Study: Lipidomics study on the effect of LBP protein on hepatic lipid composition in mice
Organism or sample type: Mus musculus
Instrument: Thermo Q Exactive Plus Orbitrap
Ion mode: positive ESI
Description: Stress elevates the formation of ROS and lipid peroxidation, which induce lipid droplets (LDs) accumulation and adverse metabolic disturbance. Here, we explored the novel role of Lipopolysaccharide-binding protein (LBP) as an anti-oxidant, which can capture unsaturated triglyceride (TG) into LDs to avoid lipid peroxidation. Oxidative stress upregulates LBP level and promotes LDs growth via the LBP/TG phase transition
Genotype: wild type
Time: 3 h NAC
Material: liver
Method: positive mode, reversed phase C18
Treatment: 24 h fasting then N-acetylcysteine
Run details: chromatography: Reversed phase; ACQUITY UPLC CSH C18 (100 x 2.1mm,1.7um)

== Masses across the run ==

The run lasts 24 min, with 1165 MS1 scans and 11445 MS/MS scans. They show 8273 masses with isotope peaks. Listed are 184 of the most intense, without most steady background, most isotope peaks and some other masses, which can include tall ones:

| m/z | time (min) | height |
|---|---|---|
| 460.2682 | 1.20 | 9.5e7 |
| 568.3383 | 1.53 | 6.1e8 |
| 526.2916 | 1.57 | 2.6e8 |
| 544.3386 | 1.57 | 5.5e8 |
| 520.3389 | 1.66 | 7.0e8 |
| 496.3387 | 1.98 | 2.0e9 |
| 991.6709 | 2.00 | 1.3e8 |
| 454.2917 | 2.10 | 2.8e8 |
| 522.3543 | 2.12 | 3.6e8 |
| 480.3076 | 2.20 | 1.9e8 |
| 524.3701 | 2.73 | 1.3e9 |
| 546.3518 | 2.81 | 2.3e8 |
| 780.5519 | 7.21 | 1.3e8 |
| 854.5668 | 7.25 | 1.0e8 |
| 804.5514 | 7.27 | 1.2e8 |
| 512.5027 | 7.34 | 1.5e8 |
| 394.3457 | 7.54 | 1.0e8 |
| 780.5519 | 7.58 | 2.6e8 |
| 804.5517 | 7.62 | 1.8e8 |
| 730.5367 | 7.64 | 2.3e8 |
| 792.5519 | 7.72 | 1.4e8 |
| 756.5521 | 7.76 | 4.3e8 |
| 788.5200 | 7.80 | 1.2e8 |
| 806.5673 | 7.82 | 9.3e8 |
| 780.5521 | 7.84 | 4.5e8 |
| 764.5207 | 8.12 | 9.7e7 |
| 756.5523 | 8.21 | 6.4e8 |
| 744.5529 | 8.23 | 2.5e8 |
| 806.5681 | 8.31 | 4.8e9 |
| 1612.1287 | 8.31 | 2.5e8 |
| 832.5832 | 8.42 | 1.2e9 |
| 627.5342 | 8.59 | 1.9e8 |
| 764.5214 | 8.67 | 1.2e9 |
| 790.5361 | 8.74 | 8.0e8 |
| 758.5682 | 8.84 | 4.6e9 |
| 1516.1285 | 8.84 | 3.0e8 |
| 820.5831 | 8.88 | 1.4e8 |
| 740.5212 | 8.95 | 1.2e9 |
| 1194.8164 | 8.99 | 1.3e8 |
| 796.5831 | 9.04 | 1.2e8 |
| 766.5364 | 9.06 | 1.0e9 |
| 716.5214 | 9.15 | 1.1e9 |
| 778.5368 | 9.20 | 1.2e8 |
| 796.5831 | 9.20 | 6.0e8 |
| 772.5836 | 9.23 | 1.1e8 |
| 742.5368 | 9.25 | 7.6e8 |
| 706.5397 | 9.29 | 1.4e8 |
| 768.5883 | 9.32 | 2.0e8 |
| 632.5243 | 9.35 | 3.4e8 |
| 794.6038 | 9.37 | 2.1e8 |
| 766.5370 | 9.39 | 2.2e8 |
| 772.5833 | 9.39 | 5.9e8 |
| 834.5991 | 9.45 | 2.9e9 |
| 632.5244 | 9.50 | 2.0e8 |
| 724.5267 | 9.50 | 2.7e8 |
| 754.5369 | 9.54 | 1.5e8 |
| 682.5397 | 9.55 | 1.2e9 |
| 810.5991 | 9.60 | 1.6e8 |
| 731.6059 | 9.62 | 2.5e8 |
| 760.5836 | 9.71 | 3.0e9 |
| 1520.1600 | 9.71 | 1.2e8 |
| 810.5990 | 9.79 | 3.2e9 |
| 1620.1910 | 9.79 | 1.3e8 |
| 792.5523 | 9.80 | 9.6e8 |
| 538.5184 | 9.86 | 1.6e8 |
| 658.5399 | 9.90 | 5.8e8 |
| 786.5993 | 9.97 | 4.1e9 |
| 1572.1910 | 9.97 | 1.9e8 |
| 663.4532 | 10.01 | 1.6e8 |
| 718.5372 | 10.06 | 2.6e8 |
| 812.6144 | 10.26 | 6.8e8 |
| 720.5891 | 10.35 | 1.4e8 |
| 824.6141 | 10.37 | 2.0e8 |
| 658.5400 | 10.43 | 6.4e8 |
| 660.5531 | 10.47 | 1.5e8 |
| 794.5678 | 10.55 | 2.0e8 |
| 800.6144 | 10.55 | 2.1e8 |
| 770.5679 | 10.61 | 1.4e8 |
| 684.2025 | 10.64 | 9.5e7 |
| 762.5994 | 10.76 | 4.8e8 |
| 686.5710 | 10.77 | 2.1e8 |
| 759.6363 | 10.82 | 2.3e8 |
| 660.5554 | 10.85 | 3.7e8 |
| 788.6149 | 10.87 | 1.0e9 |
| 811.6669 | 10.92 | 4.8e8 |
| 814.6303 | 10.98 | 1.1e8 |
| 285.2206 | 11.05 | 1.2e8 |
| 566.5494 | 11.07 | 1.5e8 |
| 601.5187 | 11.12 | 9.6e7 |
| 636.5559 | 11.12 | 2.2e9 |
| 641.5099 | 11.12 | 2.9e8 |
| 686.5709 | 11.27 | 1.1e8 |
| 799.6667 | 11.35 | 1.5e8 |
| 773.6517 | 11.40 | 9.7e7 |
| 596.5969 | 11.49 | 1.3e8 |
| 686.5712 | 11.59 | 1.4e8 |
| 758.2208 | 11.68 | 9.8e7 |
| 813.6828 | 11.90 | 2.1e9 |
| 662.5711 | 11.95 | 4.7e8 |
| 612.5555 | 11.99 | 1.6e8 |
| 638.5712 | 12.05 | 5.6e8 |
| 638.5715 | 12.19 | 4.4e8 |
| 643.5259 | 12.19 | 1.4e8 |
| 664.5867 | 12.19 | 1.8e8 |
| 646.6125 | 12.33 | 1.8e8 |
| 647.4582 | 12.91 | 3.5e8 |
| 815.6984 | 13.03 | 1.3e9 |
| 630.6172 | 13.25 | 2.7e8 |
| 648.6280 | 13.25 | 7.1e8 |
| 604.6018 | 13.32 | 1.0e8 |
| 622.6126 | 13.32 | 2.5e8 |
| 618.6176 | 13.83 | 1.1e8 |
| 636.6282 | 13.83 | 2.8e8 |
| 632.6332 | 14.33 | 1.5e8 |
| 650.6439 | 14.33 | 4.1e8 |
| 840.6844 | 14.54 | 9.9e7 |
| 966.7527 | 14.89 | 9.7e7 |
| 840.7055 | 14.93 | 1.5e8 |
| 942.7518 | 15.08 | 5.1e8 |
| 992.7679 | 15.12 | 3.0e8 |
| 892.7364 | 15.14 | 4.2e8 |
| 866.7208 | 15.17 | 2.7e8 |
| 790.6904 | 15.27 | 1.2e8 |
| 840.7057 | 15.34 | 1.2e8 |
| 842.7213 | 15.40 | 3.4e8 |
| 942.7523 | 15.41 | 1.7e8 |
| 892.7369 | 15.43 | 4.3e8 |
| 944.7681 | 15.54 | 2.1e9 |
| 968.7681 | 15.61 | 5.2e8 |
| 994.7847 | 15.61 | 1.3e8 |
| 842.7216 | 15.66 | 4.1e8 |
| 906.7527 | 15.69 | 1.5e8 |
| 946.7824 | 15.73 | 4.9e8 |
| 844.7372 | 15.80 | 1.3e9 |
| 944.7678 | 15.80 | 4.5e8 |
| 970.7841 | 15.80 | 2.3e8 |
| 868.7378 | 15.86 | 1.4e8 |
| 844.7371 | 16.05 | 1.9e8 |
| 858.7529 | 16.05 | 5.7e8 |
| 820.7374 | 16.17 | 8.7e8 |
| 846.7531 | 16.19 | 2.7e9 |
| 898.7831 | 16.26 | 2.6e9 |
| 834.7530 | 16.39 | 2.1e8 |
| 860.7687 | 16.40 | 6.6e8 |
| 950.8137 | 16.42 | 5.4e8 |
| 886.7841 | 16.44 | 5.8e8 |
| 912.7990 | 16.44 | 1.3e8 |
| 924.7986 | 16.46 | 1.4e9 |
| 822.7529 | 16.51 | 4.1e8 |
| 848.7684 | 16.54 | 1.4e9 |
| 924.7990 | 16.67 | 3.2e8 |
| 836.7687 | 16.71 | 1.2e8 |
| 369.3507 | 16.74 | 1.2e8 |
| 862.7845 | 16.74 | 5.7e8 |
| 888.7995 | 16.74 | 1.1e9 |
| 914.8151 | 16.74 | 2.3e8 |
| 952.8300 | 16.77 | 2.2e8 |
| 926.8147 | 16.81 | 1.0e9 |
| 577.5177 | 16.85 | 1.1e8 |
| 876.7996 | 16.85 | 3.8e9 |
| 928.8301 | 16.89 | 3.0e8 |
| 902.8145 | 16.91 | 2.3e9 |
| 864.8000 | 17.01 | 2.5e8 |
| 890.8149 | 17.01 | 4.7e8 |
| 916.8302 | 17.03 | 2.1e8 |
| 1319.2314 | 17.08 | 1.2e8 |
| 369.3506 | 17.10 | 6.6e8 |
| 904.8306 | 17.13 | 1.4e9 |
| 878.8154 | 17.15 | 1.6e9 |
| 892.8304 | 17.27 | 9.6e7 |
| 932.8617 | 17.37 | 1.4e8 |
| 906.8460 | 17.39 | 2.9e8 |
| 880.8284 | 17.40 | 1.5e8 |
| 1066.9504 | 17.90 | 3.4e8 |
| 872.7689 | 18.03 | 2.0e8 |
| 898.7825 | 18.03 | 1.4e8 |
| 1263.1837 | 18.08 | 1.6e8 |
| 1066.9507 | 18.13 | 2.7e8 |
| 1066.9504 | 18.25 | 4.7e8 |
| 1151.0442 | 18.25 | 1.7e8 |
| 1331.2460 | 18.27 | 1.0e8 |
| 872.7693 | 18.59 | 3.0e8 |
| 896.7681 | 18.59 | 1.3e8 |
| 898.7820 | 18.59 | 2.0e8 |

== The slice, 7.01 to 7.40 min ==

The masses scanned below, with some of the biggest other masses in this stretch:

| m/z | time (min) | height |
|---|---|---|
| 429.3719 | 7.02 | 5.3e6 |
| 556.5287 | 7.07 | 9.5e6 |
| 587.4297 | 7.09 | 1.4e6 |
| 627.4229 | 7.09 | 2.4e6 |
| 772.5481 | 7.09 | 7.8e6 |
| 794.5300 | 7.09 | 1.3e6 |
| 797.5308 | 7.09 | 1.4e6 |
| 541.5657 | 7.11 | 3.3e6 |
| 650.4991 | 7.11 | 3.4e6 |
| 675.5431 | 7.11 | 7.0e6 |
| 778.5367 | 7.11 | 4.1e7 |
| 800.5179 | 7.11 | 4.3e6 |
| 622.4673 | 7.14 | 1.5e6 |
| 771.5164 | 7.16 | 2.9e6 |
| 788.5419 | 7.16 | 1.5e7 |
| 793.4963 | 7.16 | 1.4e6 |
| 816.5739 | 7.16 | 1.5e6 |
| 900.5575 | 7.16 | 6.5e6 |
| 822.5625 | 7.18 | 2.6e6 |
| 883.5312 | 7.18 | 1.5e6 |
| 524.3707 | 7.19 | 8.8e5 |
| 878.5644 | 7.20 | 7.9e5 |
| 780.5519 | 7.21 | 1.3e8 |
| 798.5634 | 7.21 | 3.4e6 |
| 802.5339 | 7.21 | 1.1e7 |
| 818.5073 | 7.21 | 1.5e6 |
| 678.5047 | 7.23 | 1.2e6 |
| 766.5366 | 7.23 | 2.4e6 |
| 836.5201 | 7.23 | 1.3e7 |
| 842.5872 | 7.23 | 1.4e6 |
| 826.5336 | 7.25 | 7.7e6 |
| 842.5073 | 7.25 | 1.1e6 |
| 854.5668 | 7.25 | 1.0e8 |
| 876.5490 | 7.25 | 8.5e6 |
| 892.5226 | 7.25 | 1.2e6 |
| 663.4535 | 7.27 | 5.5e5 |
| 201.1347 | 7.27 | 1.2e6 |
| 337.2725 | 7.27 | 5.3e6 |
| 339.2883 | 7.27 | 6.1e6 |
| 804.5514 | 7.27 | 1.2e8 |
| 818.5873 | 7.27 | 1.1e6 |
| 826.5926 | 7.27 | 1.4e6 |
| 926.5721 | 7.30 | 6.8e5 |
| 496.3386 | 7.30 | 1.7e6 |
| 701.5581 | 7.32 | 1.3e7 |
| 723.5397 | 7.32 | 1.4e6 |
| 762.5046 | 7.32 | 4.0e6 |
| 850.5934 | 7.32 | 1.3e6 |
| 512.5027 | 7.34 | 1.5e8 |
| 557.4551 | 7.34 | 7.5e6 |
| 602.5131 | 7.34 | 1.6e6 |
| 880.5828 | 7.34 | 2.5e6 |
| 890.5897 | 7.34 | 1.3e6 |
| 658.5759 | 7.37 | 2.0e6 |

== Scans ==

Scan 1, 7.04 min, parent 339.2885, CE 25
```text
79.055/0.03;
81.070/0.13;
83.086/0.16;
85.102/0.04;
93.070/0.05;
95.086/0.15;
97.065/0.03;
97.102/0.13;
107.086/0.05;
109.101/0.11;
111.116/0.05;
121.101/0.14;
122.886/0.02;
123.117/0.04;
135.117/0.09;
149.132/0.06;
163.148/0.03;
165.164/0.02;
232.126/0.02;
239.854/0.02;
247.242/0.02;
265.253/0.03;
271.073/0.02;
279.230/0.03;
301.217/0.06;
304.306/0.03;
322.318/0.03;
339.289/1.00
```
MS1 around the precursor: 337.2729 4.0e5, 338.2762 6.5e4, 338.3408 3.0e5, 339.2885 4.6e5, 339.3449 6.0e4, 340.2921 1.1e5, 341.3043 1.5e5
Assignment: Ion formula C21H39O3+; adduct and structure open. Confidence 1.00. Likely class: Glycerolipids. Possibly formed in the source.
Peak formulas, by exact mass: 79.055 = C6H7+; 81.070 = C6H9+; 83.086 = C6H11+; 85.102 = C6H13+; 93.070 = C7H9+; 95.086 = C7H11+; 97.065 = C6H9O+; 97.102 = C7H13+; 107.086 = C8H11+; 109.101 = C8H13+; 111.116 = C8H15+; 121.101 = C9H13+; 123.117 = C9H15+; 135.117 = C10H15+; 149.132 = C11H17+; 163.148 = C12H19+; 165.164 = C12H21+; 247.242 = C18H31+ loss of C3H8O3; 265.253 = C18H33O+ loss of C3H6O2; 339.289 = precursor

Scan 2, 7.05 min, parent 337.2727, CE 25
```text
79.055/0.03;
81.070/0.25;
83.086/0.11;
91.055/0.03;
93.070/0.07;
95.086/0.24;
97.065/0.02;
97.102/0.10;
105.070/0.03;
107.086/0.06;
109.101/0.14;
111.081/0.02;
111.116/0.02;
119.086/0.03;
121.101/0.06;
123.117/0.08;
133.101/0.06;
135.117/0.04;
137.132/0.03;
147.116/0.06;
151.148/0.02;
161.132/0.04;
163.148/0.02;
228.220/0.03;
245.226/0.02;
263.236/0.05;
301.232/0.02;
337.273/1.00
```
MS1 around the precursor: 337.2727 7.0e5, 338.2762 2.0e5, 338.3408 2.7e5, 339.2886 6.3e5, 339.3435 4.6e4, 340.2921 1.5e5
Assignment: Ion formula C21H37O3+; adduct and structure open. Possibly formed in the source. Confidence 1.00.
Peak formulas, by exact mass: 79.055 = C6H7+; 81.070 = C6H9+; 83.086 = C6H11+; 91.055 = C7H7+; 93.070 = C7H9+; 95.086 = C7H11+; 97.065 = C6H9O+; 97.102 = C7H13+; 105.070 = C8H9+; 107.086 = C8H11+; 109.101 = C8H13+; 111.081 = C7H11O+; 111.116 = C8H15+; 119.086 = C9H11+; 121.101 = C9H13+; 123.117 = C9H15+; 133.101 = C10H13+; 135.117 = C10H15+; 147.116 = C11H15+; 151.148 = C11H19+; 161.132 = C12H17+; 163.148 = C12H19+; 245.226 = C18H29+ loss of C3H8O3; 263.236 = C18H31O+ loss of C3H6O2; 337.273 = precursor

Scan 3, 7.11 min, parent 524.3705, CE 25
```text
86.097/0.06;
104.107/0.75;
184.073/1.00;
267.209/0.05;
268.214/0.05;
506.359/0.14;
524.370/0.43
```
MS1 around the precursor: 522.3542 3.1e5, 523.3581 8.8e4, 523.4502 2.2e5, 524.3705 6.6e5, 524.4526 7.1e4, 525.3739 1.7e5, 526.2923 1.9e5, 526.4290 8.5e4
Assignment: Lipid: LPC 18:0 (C26H54NO7P, [M+H]+).
Peak formulas, by exact mass: 86.097 = C5H12N+; 104.107 = C5H14NO+; 184.073 = C5H15NO4P+; 267.209 = C13H32O3P+; 524.370 = precursor

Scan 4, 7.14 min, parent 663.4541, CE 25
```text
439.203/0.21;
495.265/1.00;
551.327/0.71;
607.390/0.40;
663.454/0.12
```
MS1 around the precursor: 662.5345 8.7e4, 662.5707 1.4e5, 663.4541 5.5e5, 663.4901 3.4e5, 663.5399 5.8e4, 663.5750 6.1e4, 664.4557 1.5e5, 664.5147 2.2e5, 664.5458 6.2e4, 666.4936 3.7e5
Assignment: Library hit: Tris(2,4-di-tert-butylphenyl)phosphate; C42H63O4P; [M+H]+; CC(C)(C)c1ccc(OP(=O)(Oc2ccc(C(C)(C)C)cc2C(C)(C)C)Oc2ccc(C(C)(C)C)cc2C(C)(C)C)c(C(C)(C)C)c1.
Peak formulas, by exact mass: 439.203 = C26H32O4P+; 495.265 = C30H40O4P+; 551.327 = C34H48O4P+; 607.390 = C38H56O4P+ loss of C4H8; 663.454 = precursor

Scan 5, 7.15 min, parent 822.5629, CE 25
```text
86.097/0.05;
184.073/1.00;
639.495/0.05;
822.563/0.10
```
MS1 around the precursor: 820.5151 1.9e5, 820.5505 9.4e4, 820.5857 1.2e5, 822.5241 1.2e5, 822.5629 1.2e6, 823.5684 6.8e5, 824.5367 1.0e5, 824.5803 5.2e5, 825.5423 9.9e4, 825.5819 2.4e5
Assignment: Likely formula C46H80NO9P ([M+H]+, ion C46H81NO9P+). Confidence 0.89. Likely class: Glycerophospholipids.
Peak formulas, by exact mass: 86.097 = C5H12N+; 184.073 = C5H15NO4P+; 822.563 = precursor

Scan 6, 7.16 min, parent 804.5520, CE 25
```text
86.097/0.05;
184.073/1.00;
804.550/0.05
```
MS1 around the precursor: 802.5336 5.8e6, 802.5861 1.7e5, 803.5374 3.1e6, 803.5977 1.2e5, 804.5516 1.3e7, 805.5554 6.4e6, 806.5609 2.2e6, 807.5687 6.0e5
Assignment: [M+H]+ of PC 38:7, C46H78NO8P (rule-based lipid annotation).
Peak formulas, by exact mass: 86.097 = C5H12N+; 184.073 = C5H15NO4P+; 804.550 = precursor

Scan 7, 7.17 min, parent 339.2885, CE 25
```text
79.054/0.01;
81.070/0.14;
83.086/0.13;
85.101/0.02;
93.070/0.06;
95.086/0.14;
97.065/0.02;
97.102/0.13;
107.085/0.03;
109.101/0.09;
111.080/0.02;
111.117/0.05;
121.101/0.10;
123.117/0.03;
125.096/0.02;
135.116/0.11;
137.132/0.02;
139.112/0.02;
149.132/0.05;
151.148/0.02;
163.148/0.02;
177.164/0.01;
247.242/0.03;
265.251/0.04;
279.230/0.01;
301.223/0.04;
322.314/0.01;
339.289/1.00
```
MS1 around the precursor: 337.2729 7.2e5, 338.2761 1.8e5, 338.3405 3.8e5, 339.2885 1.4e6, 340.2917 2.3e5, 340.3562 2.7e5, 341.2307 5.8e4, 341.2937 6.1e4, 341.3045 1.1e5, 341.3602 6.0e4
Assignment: Ion formula C21H39O3+; adduct and structure open. Possibly formed in the source. Confidence 1.00.
Peak formulas, by exact mass: 79.054 = C6H7+; 81.070 = C6H9+; 83.086 = C6H11+; 85.101 = C6H13+; 93.070 = C7H9+; 95.086 = C7H11+; 97.065 = C6H9O+; 97.102 = C7H13+; 107.085 = C8H11+; 109.101 = C8H13+; 111.080 = C7H11O+; 111.117 = C8H15+; 121.101 = C9H13+; 123.117 = C9H15+; 125.096 = C8H13O+; 135.116 = C10H15+; 139.112 = C9H15O+; 149.132 = C11H17+; 151.148 = C11H19+; 163.148 = C12H19+; 177.164 = C13H21+; 247.242 = C18H31+ loss of C3H8O3; 339.289 = precursor

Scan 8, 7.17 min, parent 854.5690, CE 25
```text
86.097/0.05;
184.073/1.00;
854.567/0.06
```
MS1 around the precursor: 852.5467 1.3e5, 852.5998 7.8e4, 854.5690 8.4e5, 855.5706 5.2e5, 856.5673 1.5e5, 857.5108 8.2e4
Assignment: Lipid PC 42:10 (C50H80NO8P, [M+H]+); chains and positions are not fixed. Confidence 0.98.
Peak formulas, by exact mass: 86.097 = C5H12N+; 184.073 = C5H15NO4P+; 854.567 = precursor

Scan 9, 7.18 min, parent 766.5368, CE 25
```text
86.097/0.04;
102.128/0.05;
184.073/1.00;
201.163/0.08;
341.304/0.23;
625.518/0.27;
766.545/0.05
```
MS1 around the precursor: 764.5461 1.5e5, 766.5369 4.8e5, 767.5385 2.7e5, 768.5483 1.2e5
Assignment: Ion formula C43H77NO8P+; adduct and structure open. Confidence 1.00.
Peak formulas, by exact mass: 86.097 = C5H12N+; 102.128 = C6H16N+; 184.073 = C5H15NO4P+; 201.163 = C15H21+; 766.545 = precursor

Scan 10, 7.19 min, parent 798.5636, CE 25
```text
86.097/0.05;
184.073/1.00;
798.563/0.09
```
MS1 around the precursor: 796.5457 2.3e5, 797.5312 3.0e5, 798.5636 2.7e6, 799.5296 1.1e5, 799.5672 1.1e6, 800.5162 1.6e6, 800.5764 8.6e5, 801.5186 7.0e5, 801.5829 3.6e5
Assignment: Lipid PC 36:4;O (C44H80NO9P, [M+H]+); chains and positions are not fixed. Confidence 0.98.
Peak formulas, by exact mass: 86.097 = C5H12N+; 184.073 = C5H15NO4P+; 798.563 = precursor

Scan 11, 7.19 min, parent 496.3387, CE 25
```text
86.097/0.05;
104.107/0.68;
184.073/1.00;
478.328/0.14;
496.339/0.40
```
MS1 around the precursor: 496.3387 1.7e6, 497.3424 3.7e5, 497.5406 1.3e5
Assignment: [M+H]+ of LPC 16:0, C24H50NO7P (rule-based lipid annotation). Branching and the place of the chain on the backbone are not determined.
Peak formulas, by exact mass: 86.097 = C5H12N+; 104.107 = C5H14NO+; 184.073 = C5H15NO4P+; 478.328 = C24H49NO6P+ loss of H2O; 496.339 = precursor

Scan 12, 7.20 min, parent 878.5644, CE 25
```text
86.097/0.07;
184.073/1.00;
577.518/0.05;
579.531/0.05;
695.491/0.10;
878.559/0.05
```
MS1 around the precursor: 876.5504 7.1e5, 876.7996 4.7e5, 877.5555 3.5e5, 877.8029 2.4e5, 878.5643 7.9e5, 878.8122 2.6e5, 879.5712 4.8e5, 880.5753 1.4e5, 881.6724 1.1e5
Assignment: Likely the lipid PC 44:11;O (C52H82NO9P, [M+H-H2O]+). Confidence 0.74.
Peak formulas, by exact mass: 86.097 = C5H12N+; 184.073 = C5H15NO4P+; 577.518 = C37H69O4+

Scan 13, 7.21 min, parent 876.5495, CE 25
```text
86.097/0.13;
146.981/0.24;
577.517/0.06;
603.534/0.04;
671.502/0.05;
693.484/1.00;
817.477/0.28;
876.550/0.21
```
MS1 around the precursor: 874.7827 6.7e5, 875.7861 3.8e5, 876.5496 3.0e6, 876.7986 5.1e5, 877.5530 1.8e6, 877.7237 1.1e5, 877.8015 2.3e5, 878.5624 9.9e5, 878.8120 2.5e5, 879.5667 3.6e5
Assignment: Elutes with scan 8, and together they fit one molecule, C50H80NO8P, as [M+H]+ there and [M+Na]+ here. Lipid PC 42:10 (C50H80NO8P, [M+Na]+); chains and positions are not fixed. Confidence 0.93.
Peak formulas, by exact mass: 86.097 = C5H12N+; 146.981 = C2H5NaO4P+; 577.517 = C35H70NaO4+; 817.477 = C47H71NaO8P+ loss of C3H9N; 876.550 = precursor

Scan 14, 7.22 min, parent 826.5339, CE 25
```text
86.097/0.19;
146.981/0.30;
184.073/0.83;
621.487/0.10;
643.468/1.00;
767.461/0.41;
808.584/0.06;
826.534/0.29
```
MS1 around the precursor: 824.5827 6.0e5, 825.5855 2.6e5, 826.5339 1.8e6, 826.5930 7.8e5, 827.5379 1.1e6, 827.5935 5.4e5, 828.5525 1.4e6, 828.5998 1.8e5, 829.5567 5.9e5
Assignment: Comes out with scan 6, and together they fit one molecule, C46H78NO8P, as [M+H]+ there and [M+Na]+ here. So this ion is probably C46H78NNaO8P+.
Peak formulas, by exact mass: 86.097 = C5H12N+; 146.981 = C2H5NaO4P+; 767.461 = C43H69NaO8P+ loss of C3H9N; 826.534 = precursor

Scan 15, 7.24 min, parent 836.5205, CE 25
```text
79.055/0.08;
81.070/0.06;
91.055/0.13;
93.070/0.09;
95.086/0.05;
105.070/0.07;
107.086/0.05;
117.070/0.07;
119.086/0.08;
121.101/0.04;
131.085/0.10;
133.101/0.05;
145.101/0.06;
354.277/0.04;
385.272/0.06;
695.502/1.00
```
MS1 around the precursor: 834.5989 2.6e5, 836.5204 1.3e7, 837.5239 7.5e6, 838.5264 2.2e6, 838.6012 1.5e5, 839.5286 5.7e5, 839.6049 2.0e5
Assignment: Comes out with scan 10, and the two masses fit one molecule, C44H80NO9P, as [M+H]+ there and [M+K]+ here. Without that clue: Level 3: PE 44:12 | C49H74NO8P | [M+H]+. Sum composition; the individual chains are not resolved.
Peak formulas, by exact mass: 79.055 = C6H7+; 81.070 = C6H9+; 91.055 = C7H7+; 93.070 = C7H9+; 95.086 = C7H11+; 105.070 = C8H9+; 107.086 = C8H11+; 117.070 = C9H9+; 119.086 = C9H11+; 121.101 = C9H13+; 131.085 = C10H11+; 133.101 = C10H13+; 145.101 = C11H13+; 354.277 = C17H41NO4P+; 385.272 = C18H42O6P+

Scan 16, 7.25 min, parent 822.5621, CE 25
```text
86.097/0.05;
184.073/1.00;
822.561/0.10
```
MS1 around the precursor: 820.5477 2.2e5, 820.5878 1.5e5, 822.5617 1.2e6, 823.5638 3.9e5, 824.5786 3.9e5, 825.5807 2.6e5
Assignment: Likely formula C46H80NO9P ([M+H]+, ion C46H81NO9P+). Confidence 0.89. Likely class: Glycerophospholipids.
Peak formulas, by exact mass: 86.097 = C5H12N+; 184.073 = C5H15NO4P+; 822.561 = precursor

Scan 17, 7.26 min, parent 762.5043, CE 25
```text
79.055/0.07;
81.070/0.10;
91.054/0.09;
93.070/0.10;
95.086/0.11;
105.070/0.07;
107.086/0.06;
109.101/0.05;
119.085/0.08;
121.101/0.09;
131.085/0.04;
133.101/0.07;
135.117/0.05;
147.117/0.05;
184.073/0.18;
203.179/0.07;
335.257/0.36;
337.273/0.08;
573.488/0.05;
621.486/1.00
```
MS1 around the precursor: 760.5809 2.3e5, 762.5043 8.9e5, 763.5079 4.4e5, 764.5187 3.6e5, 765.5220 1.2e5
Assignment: Ion formula C43H73NO8P+; adduct and structure open.

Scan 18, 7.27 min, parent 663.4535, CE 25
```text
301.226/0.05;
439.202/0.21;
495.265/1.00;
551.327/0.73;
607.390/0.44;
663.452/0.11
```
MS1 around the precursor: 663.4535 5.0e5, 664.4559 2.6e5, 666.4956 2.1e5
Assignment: Best ion formula, uncertain: C42H64O4P+. This spectrum alone may not be enough to confirm it.

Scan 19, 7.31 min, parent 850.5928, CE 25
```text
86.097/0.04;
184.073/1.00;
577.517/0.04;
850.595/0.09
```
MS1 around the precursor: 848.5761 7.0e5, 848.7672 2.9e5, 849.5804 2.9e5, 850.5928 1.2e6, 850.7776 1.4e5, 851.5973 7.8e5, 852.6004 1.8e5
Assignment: Likely formula C48H84NO9P ([M+H]+, ion C48H85NO9P+). Confidence 0.89. Likely class: Glycerophospholipids.
Peak formulas, by exact mass: 86.097 = C5H12N+; 184.073 = C5H15NO4P+; 850.595 = precursor

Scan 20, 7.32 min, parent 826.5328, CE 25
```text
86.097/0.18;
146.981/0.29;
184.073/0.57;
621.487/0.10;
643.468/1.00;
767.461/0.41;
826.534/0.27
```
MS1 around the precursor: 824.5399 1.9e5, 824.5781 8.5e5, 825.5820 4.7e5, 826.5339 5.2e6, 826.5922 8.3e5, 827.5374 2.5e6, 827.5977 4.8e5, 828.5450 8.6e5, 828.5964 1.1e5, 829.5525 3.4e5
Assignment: Elutes with scan 6, and the two masses fit one molecule, C46H78NO8P, as [M+H]+ there and [M+Na]+ here. That would make the ion C46H78NNaO8P+.
Peak formulas, by exact mass: 86.097 = C5H12N+; 146.981 = C2H5NaO4P+; 767.461 = C43H69NaO8P+ loss of C3H9N; 826.534 = precursor

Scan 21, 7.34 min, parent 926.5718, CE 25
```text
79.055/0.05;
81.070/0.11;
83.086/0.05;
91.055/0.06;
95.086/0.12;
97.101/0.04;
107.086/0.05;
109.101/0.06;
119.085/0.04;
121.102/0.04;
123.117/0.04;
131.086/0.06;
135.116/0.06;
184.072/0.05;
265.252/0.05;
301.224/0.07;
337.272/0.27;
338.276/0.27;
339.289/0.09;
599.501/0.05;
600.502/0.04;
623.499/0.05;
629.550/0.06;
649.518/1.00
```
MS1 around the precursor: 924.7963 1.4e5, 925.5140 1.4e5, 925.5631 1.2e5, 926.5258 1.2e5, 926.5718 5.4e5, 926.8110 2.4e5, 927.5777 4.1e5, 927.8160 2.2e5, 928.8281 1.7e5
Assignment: Level 3: PI 40:7 | C49H81O13P | [M+NH4]+.
Peak formulas, by exact mass: 79.055 = C6H7+; 81.070 = C6H9+; 83.086 = C6H11+; 91.055 = C7H7+; 95.086 = C7H11+; 97.101 = C7H13+; 107.086 = C8H11+; 109.101 = C8H13+; 119.085 = C9H11+; 121.102 = C9H13+; 123.117 = C9H15+; 131.086 = C10H11+; 135.116 = C10H15+; 265.252 = C18H33O+; 339.289 = C21H39O3+; 600.502 = C38H66NO4+; 629.550 = C41H73O4+

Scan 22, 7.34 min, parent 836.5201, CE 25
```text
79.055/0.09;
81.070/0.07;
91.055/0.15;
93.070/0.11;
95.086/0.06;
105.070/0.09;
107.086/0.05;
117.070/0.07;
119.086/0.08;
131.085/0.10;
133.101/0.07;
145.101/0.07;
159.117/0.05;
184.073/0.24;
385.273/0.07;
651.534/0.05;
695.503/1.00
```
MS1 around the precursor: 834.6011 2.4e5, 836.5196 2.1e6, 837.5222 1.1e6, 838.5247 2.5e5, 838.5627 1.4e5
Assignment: Elutes with scan 10, and the two masses fit one molecule, C44H80NO9P, as [M+H]+ there and [M+K]+ here. From this scan alone: Ion formula C49H75NO8P+; adduct and structure open.

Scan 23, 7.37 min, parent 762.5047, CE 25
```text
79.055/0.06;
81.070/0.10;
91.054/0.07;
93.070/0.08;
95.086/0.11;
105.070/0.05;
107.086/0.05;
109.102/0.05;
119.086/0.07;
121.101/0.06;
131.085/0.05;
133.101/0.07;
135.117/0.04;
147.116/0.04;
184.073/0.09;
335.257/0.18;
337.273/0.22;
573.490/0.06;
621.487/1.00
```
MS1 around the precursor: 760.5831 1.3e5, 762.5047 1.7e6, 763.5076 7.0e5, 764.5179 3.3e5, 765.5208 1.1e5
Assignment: Ion formula C43H73NO8P+; adduct and structure open.

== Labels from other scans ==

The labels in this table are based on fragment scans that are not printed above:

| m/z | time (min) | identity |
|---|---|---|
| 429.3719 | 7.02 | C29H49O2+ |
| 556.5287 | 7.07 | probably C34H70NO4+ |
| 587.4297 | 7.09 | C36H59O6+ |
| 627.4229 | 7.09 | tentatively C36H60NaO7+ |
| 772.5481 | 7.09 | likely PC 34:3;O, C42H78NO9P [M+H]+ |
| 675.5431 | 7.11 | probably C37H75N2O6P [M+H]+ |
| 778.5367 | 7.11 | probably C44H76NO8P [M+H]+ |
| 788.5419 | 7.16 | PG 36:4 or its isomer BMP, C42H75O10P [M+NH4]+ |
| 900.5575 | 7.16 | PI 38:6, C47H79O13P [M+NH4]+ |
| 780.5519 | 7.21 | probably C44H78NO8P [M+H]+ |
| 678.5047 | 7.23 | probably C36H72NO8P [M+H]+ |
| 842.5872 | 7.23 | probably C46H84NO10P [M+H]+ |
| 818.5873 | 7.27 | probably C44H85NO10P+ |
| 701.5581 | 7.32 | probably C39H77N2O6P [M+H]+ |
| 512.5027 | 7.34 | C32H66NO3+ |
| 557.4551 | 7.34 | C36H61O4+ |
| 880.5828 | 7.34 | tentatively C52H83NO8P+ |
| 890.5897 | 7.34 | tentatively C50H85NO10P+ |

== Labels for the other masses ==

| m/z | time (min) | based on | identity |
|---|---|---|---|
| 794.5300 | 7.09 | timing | probably [M+Na]+ of the molecule that gives 772.5481 (likely PC 34:3;O) |
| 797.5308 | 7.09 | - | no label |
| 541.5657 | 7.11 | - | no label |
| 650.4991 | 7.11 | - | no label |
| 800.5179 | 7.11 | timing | probably [M+Na]+ of the molecule that gives 778.5367 (C44H76NO8P) |
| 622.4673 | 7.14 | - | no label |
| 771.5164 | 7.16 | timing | probably [M+H]+ of the molecule that gives 788.5419 (PG 36:4 or its isomer BMP) |
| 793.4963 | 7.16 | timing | probably [M+Na]+ of the molecule that gives 788.5419 (PG 36:4 or its isomer BMP) |
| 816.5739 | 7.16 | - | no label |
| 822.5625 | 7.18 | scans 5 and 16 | probably C46H80NO9P [M+H]+ |
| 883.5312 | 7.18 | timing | probably [M+H]+ of the molecule that gives 900.5575 (PI 38:6) |
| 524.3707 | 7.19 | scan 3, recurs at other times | LPC 18:0, C26H54NO7P [M+H]+ (perhaps background, or a peak's tail) |
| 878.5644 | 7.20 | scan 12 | likely PC 44:11;O, C52H82NO9P [M+H-H2O]+ |
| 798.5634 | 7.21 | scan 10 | PC 36:4;O, C44H80NO9P [M+H]+ |
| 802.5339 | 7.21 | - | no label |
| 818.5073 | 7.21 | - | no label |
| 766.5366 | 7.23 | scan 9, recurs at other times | C43H77NO8P+ (perhaps background, or a peak's tail) |
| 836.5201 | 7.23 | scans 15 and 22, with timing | PE 44:12, C49H74NO8P [M+H]+, though it may just be [M+K]+ of the molecule that gives 798.5634 (PC 36:4;O) |
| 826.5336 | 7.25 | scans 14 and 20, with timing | probably [M+Na]+ of the molecule that gives 804.5514 (PC 38:7) |
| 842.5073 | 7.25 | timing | probably [M+K]+ of the molecule that gives 804.5514 (PC 38:7) |
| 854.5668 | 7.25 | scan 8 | PC 42:10, C50H80NO8P [M+H]+ |
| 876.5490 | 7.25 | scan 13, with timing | probably [M+Na]+ of the molecule that gives 854.5668 (PC 42:10) |
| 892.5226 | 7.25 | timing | probably [M+K]+ of the molecule that gives 854.5668 (PC 42:10) |
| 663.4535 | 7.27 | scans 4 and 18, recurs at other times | putatively Tris(2,4-di-tert-butylphenyl)phosphate, C42H63O4P [M+H]+, usually a lab contaminant (perhaps background, or a peak's tail) |
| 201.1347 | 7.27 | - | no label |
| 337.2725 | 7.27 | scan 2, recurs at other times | C21H37O3+ (perhaps background, or a peak's tail) |
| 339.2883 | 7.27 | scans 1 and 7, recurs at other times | C21H39O3+ (perhaps background, or a peak's tail) |
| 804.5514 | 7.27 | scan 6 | PC 38:7, C46H78NO8P [M+H]+ |
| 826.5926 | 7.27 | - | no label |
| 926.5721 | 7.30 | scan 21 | PI 40:7, C49H81O13P [M+NH4]+ |
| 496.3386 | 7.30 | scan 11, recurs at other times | LPC 16:0, C24H50NO7P [M+H]+ (perhaps background, or a peak's tail) |
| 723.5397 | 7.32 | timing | probably [M+Na]+ of the molecule that gives 701.5581 (C39H77N2O6P) |
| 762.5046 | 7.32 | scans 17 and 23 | probably C43H73NO8P+ |
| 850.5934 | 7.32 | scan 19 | probably C48H84NO9P [M+H]+ |
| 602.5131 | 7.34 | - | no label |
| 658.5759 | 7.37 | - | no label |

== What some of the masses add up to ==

- At 7.09 min, 2 masses probably come from one molecule, likely PC 34:3;O (C42H78NO9P): 772.5481 [M+H]+ and 794.5300 [M+Na]+.
- At 7.11 min, 2 masses probably come from one molecule, C44H76NO8P: 778.5367 [M+H]+ and 800.5179 [M+Na]+.
- At 7.16 min, 3 masses probably come from one molecule, PG 36:4 or its isomer BMP (C42H75O10P): 788.5419 [M+NH4]+, 771.5164 [M+H]+ and 793.4963 [M+Na]+.
- At 7.16 min, 2 masses probably come from one molecule, PI 38:6 (C47H79O13P): 900.5575 [M+NH4]+ and 883.5312 [M+H]+.
- At 7.25 min, 3 masses probably come from one molecule, PC 42:10 (C50H80NO8P): 854.5668 [M+H]+, 876.5490 [M+Na]+ and 892.5226 [M+K]+.
- At 7.27 min, 3 masses probably come from one molecule, PC 38:7 (C46H78NO8P): 804.5514 [M+H]+, 826.5336 [M+Na]+ and 842.5073 [M+K]+.
- At 7.32 min, 2 masses probably come from one molecule, C39H77N2O6P: 701.5581 [M+H]+ and 723.5397 [M+Na]+.